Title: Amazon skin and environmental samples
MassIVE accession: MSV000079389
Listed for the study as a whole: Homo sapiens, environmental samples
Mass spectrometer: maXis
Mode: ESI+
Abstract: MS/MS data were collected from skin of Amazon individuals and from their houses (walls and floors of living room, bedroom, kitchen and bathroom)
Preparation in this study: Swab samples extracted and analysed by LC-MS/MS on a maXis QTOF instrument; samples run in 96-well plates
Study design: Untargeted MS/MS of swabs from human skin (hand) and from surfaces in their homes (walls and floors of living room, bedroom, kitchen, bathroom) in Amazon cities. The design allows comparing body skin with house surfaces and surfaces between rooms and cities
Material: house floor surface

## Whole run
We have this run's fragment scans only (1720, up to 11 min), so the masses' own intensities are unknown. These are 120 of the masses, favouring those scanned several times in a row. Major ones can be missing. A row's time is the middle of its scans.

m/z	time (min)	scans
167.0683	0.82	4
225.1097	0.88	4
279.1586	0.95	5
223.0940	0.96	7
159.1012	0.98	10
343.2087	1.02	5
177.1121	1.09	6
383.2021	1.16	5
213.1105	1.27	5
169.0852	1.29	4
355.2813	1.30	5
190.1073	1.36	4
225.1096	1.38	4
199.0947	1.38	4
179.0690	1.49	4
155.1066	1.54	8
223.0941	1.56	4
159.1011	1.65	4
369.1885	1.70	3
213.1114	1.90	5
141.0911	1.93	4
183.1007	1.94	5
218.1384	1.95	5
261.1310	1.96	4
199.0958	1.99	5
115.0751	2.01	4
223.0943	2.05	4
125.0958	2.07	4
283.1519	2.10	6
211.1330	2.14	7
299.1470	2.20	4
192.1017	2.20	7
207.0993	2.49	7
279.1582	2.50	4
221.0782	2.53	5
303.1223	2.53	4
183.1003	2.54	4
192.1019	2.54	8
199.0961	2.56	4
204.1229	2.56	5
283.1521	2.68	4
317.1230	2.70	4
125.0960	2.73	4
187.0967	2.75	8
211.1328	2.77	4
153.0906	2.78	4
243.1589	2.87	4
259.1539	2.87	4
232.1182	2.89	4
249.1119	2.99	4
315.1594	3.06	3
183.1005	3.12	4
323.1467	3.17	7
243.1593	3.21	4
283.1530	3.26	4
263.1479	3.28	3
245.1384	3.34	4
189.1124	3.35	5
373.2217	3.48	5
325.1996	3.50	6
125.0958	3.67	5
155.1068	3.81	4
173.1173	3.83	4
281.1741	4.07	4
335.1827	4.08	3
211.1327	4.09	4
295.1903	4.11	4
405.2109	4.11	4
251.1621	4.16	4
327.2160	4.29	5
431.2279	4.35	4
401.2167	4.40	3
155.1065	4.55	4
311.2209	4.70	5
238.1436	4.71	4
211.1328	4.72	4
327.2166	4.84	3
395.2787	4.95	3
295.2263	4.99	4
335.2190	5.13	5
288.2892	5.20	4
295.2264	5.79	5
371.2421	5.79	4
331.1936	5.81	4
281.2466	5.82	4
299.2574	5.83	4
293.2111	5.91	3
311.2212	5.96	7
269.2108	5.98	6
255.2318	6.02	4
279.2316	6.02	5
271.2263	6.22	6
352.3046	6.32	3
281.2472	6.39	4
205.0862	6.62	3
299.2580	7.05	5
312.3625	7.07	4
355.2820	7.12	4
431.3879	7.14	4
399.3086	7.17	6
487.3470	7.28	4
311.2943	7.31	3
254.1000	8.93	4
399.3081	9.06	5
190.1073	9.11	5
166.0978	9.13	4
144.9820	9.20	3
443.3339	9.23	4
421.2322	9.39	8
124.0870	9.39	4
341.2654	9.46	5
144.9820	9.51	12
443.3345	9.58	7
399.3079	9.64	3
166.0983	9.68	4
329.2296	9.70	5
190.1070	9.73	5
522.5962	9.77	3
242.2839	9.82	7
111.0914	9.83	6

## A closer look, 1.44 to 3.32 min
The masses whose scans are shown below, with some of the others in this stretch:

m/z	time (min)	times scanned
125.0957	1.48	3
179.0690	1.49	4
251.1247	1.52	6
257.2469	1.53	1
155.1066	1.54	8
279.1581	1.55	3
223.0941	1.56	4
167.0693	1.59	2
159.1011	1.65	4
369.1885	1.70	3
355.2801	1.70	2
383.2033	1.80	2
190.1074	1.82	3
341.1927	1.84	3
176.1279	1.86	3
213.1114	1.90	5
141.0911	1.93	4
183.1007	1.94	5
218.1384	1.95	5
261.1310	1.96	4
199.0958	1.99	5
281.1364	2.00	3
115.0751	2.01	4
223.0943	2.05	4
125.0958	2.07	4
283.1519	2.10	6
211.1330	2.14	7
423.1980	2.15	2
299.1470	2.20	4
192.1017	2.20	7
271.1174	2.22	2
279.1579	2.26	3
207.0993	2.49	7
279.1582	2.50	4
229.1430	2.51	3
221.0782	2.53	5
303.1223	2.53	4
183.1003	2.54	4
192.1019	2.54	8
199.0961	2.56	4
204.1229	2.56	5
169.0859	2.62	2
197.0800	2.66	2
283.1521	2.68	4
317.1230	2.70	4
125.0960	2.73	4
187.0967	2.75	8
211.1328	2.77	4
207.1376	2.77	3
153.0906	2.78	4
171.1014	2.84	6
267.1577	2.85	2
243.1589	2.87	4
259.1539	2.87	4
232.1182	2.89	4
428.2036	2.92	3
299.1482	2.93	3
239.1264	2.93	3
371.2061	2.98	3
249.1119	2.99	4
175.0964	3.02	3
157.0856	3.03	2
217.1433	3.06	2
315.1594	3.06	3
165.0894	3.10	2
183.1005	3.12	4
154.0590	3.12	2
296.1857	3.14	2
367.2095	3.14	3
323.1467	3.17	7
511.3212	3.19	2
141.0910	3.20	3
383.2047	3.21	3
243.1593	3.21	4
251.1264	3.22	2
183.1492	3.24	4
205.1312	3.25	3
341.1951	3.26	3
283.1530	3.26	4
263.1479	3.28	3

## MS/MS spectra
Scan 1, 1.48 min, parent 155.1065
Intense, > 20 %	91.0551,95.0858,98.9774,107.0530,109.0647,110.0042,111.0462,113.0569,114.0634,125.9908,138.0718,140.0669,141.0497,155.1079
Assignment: Composition C9H15O2+; not identified further.

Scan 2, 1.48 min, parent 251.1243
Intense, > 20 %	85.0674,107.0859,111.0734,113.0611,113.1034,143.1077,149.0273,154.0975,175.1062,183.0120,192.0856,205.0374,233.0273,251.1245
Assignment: Best ion formula, uncertain: C12H20NaO4+. This scan alone may not settle the call. Some main peaks are unassigned, so the spectrum may be mixed.

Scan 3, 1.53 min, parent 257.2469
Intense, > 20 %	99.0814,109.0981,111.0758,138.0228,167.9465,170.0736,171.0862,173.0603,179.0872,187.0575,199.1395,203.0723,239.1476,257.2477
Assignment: Best ion formula, uncertain: C16H33O2+. This scan alone may not settle the call. Some main peaks are unassigned, so the spectrum may be mixed.

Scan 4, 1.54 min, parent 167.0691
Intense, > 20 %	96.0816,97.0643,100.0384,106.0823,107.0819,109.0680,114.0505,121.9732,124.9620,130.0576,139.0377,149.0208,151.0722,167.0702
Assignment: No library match. No formula scored well. Losses from the precursor: C2H4 to 139.0377.

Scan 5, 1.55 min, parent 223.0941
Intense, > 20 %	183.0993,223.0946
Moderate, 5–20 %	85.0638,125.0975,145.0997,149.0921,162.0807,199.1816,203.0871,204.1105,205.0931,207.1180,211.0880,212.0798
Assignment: Best ion formula, uncertain: C10H16NaO4+.

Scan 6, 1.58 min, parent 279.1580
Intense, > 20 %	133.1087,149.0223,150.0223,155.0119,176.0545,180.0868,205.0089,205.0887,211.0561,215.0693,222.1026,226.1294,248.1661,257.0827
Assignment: Composition C16H23O4+; not identified further. This scan alone may not settle the call. Some main peaks are unassigned, so the spectrum may be mixed.

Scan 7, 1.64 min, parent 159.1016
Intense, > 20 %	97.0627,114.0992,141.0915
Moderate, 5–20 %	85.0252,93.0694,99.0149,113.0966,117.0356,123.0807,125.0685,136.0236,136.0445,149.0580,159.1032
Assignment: Composition C8H15O3+; not identified further. Some main peaks are unassigned, so the spectrum may be mixed.

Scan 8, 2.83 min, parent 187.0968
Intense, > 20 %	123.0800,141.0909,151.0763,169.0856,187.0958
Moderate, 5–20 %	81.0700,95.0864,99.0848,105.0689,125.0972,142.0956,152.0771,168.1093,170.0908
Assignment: Likely formula C9H14O4 ([M+H]+, ion C9H15O4+). Estimated probability 0.89.
Peaks: 81.0700 = C6H9+; 95.0864 = C7H11+; 105.0689 = C8H9+; 123.0800 = C8H11O+; 141.0909 = C8H13O2+; 151.0763 = C9H11O2+; 169.0856 = C9H13O3+; 187.0958 = C9H15O4+ (precursor)

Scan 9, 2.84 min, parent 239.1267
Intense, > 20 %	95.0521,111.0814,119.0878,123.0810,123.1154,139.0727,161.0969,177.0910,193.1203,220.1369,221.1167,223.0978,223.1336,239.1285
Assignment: Best ion formula, uncertain: C13H19O4+. This scan alone may not settle the call.

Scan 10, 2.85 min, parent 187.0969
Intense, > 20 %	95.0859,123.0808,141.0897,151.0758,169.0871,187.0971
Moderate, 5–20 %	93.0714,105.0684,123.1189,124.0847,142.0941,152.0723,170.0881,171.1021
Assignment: Composition C9H15O4+; not identified further. This scan alone may not settle the call.

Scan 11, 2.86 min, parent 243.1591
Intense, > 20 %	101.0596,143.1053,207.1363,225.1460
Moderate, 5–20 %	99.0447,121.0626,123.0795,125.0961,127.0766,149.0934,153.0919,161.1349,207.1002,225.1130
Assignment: Composition C13H23O4+; not identified further. This scan alone may not settle the call.

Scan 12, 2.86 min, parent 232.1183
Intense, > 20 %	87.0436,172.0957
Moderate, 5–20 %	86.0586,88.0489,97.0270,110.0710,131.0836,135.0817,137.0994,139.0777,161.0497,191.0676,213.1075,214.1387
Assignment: Likely formula C10H17NO5 ([M+H]+, ion C10H18NO5+). Estimated probability 0.78.
Peaks: 87.0436 = C4H7O2+; 172.0957 = C8H14NO3+
Chance of each structure for C10H17NO5 [M+H]+: 2-[acetyl(2-acetyloxyethyl)amino]ethyl acetate, CC(=O)OCCN(CCOC(C)=O)C(C)=O 0.29; not listed 0.71

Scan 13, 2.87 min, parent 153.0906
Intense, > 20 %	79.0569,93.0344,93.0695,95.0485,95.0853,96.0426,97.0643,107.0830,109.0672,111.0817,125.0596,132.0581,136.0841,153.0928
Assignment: Composition C9H13O2+; not identified further.

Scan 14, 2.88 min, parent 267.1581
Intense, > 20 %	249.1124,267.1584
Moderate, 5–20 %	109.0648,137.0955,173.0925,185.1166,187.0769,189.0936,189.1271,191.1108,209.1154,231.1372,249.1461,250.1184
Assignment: Best ion formula, uncertain: C15H23O4+.

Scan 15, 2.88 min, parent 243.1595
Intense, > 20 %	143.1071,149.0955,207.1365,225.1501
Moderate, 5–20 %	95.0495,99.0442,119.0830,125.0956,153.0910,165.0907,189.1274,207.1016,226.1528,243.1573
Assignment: Likely formula C13H22O4 ([M+H]+, ion C13H23O4+).

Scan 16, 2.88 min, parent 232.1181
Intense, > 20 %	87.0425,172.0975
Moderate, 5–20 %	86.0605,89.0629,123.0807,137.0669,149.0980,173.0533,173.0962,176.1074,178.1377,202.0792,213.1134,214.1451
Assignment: Likely formula C10H17NO5 ([M+H]+, ion C10H18NO5+). Estimated probability 0.78.
Peaks: 86.0605 = C4H8NO+; 123.0807 = C8H11O+; 172.0975 = C8H14NO3+
Chance of each structure for C10H17NO5 [M+H]+: 2-[acetyl(2-acetyloxyethyl)amino]ethyl acetate, CC(=O)OCCN(CCOC(C)=O)C(C)=O 0.32; [(3R)-3-acetyloxy-4-amino-2,2-dimethyl-4-oxobutyl] acetate, CC(=O)OCC(C)(C)C(OC(C)=O)C(N)=O 0.03; not listed 0.65

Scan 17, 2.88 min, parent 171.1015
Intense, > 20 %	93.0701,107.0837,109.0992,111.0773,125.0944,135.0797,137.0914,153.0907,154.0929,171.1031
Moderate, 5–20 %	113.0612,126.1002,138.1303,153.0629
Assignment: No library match. No formula scored well. Losses from the precursor: H2O to 153.0907, 2 H2O to 135.0797. By mass alone: 93.0701 C7H9+.

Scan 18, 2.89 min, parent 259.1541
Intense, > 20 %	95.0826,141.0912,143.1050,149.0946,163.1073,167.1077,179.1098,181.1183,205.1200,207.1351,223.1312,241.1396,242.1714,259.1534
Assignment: Best ion formula, uncertain: C13H23O5+. This scan alone may not settle the call. Some main peaks are unassigned, so the spectrum may be mixed.

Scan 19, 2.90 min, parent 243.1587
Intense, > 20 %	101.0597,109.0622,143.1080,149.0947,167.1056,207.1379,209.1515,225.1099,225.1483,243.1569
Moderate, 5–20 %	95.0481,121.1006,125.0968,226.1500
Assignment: Composition C13H23O4+; not identified further. This scan alone may not settle the call.

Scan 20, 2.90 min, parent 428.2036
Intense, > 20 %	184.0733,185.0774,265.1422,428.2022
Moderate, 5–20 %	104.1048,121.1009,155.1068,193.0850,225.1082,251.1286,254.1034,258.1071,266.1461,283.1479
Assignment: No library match. Formula candidates: C19H30N3O8+ 0.12. By mass alone: 121.1009 C9H13+.

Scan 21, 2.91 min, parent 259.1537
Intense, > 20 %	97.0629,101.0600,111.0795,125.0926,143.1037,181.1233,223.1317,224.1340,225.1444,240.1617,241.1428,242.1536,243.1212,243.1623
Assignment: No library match. No formula scored well. Losses from the precursor: H2O to 241.1428, 2 H2O to 223.1317.

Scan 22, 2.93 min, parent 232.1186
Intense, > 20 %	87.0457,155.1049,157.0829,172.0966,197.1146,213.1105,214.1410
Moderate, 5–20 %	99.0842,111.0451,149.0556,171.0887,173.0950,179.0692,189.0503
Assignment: Best ion formula, uncertain: C10H18NO5+. Some main peaks are unassigned, so the spectrum may be mixed.

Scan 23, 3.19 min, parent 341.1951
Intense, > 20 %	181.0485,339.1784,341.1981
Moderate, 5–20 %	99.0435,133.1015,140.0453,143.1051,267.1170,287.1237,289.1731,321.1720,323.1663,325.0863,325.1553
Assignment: Best ion formula, uncertain: C18H29O6+. This scan alone may not settle the call.

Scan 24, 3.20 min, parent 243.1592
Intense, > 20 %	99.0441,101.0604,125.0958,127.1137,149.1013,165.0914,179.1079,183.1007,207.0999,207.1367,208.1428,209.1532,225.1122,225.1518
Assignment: Composition C13H23O4+; not identified further. This scan alone may not settle the call.

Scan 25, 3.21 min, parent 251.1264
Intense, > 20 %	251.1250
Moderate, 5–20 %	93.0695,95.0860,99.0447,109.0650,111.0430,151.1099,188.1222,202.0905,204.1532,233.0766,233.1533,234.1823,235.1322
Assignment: Best ion formula, uncertain: C12H20NaO4+. This scan alone may not settle the call.

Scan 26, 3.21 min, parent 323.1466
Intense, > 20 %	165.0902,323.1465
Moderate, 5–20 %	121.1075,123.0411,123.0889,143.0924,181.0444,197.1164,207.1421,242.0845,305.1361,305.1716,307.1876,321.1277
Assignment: Best ion formula, uncertain: C15H24NaO6+. This spectrum alone may not be enough to confirm it.

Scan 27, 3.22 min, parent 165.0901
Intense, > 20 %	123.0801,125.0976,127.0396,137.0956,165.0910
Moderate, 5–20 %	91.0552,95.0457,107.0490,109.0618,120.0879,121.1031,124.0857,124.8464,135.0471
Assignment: Best ion formula, uncertain: C10H13O2+. This scan alone may not settle the call.

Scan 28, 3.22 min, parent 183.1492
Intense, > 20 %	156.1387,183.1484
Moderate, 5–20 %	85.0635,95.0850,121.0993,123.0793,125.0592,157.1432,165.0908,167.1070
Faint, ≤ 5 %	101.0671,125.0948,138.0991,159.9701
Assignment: Likely formula C10H18N2O ([M+H]+, ion C10H19N2O+). Estimated probability 0.84.
Peaks: 95.0850 = C7H11+; 156.1387 = C9H18NO+; 183.1484 = C10H19N2O+ (precursor)

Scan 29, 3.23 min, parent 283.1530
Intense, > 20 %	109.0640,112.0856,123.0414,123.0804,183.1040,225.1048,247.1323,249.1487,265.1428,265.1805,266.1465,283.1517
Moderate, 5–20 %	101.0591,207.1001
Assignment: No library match. No formula scored well. Losses from the precursor: H2O to 265.1428, 2 H2O to 247.1323.

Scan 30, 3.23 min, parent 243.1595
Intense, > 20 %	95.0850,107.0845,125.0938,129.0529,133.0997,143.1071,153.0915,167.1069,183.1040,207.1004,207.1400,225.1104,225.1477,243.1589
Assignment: Composition C13H23O4+; not identified further. This scan alone may not settle the call.

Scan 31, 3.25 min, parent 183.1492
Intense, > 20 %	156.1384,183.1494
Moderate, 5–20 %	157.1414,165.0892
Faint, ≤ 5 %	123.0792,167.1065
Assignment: Likely formula C10H18N2O ([M+H]+, ion C10H19N2O+). This scan alone may not settle the call. Estimated probability 0.81.
Peaks: 156.1384 = C9H18NO+; 183.1494 = C10H19N2O+ (precursor)

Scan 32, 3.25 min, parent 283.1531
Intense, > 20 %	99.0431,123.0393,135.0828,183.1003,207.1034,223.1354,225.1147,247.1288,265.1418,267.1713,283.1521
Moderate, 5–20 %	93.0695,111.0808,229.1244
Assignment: Best ion formula, uncertain: C15H23O5+.

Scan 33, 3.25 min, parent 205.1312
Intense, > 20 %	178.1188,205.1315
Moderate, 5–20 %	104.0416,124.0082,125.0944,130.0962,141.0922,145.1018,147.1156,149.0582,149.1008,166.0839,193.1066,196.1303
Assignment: Best ion formula, uncertain: C10H18N2NaO+. This ion alone may not settle the call.

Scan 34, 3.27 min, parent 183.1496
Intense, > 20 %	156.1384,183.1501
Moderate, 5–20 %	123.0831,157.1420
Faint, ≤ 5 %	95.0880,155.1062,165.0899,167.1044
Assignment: Likely formula C10H18N2O ([M+H]+, ion C10H19N2O+). This scan alone may not settle the call. Estimated probability 0.86.
Peaks: 156.1384 = C9H18NO+; 183.1501 = C10H19N2O+ (precursor)

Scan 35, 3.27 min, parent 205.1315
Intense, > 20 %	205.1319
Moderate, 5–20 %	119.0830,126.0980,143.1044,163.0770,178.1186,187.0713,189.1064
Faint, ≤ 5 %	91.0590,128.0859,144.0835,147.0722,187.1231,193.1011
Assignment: Best ion formula, uncertain: C10H18N2NaO+. This ion alone may not settle the call.

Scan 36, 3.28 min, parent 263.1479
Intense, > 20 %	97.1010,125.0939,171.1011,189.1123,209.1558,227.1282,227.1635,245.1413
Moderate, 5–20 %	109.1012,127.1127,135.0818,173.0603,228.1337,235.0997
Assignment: Best ion formula, uncertain: C12H23O6+. This scan alone may not settle the call.

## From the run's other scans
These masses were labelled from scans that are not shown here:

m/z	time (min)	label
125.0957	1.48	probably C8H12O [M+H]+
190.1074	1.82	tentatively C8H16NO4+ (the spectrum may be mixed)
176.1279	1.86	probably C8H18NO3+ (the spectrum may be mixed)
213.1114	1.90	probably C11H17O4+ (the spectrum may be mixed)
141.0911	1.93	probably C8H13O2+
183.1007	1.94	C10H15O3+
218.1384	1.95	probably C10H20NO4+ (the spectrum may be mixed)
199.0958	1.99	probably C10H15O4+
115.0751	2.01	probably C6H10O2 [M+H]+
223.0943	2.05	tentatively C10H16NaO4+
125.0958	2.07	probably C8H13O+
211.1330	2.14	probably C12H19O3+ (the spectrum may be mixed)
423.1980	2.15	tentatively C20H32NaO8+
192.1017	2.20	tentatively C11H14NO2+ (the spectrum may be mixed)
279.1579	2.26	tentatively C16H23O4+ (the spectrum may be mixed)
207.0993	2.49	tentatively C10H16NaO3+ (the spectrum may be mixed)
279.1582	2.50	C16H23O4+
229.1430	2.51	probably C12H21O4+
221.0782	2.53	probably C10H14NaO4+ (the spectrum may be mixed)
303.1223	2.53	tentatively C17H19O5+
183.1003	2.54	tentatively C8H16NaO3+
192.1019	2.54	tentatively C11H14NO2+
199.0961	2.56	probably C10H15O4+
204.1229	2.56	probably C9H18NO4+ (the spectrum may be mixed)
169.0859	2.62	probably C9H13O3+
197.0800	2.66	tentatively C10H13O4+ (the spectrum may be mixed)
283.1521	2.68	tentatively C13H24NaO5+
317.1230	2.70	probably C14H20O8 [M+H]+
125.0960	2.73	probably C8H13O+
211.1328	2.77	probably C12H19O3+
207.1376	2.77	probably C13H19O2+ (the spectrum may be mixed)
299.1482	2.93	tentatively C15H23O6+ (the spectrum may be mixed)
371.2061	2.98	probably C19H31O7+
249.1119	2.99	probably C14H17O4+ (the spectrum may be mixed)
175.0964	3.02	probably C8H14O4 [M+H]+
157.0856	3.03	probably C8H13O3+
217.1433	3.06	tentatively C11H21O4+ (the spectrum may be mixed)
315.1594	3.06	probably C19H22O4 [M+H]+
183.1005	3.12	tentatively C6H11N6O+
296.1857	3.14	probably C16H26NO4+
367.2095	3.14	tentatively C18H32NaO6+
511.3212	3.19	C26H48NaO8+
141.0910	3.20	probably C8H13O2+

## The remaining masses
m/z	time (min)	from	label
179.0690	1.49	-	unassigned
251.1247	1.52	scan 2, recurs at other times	tentatively C12H20NaO4+ (the spectrum may be mixed) (perhaps background, or a peak's tail)
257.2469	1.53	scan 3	tentatively C16H33O2+ (the spectrum may be mixed)
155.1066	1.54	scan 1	probably C9H15O2+
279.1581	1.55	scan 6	probably C16H23O4+ (the spectrum may be mixed)
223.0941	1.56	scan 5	tentatively C10H16NaO4+
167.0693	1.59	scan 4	unassigned
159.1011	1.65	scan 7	probably C8H15O3+ (the spectrum may be mixed)
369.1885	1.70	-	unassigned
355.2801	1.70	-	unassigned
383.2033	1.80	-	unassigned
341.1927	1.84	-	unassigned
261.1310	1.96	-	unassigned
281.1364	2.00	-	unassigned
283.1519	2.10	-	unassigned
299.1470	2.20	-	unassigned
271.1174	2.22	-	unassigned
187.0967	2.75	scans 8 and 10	probably C9H14O4 [M+H]+
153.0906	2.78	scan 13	probably C9H13O2+
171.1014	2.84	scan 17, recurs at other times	unassigned (perhaps background, or a peak's tail)
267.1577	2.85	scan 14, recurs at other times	tentatively C15H23O4+ (perhaps background, or a peak's tail)
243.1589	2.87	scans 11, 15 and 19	probably C13H22O4 [M+H]+
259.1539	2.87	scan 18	tentatively C13H23O5+ (the spectrum may be mixed)
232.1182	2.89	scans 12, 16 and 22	probably C10H17NO5 [M+H]+
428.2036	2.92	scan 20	unassigned
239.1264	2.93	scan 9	tentatively C13H19O4+
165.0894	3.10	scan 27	tentatively C10H13O2+
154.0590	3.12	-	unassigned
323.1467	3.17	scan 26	tentatively C15H24NaO6+
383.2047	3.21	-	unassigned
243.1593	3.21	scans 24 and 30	probably C13H23O4+
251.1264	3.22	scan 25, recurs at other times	tentatively C12H20NaO4+ (perhaps background, or a peak's tail)
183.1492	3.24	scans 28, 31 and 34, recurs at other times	probably C10H18N2O [M+H]+ (perhaps background, or a peak's tail)
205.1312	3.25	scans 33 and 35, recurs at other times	tentatively C10H18N2NaO+ (perhaps background, or a peak's tail)
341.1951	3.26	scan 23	tentatively C18H29O6+
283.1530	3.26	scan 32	tentatively C15H23O5+
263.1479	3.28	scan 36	tentatively C12H23O6+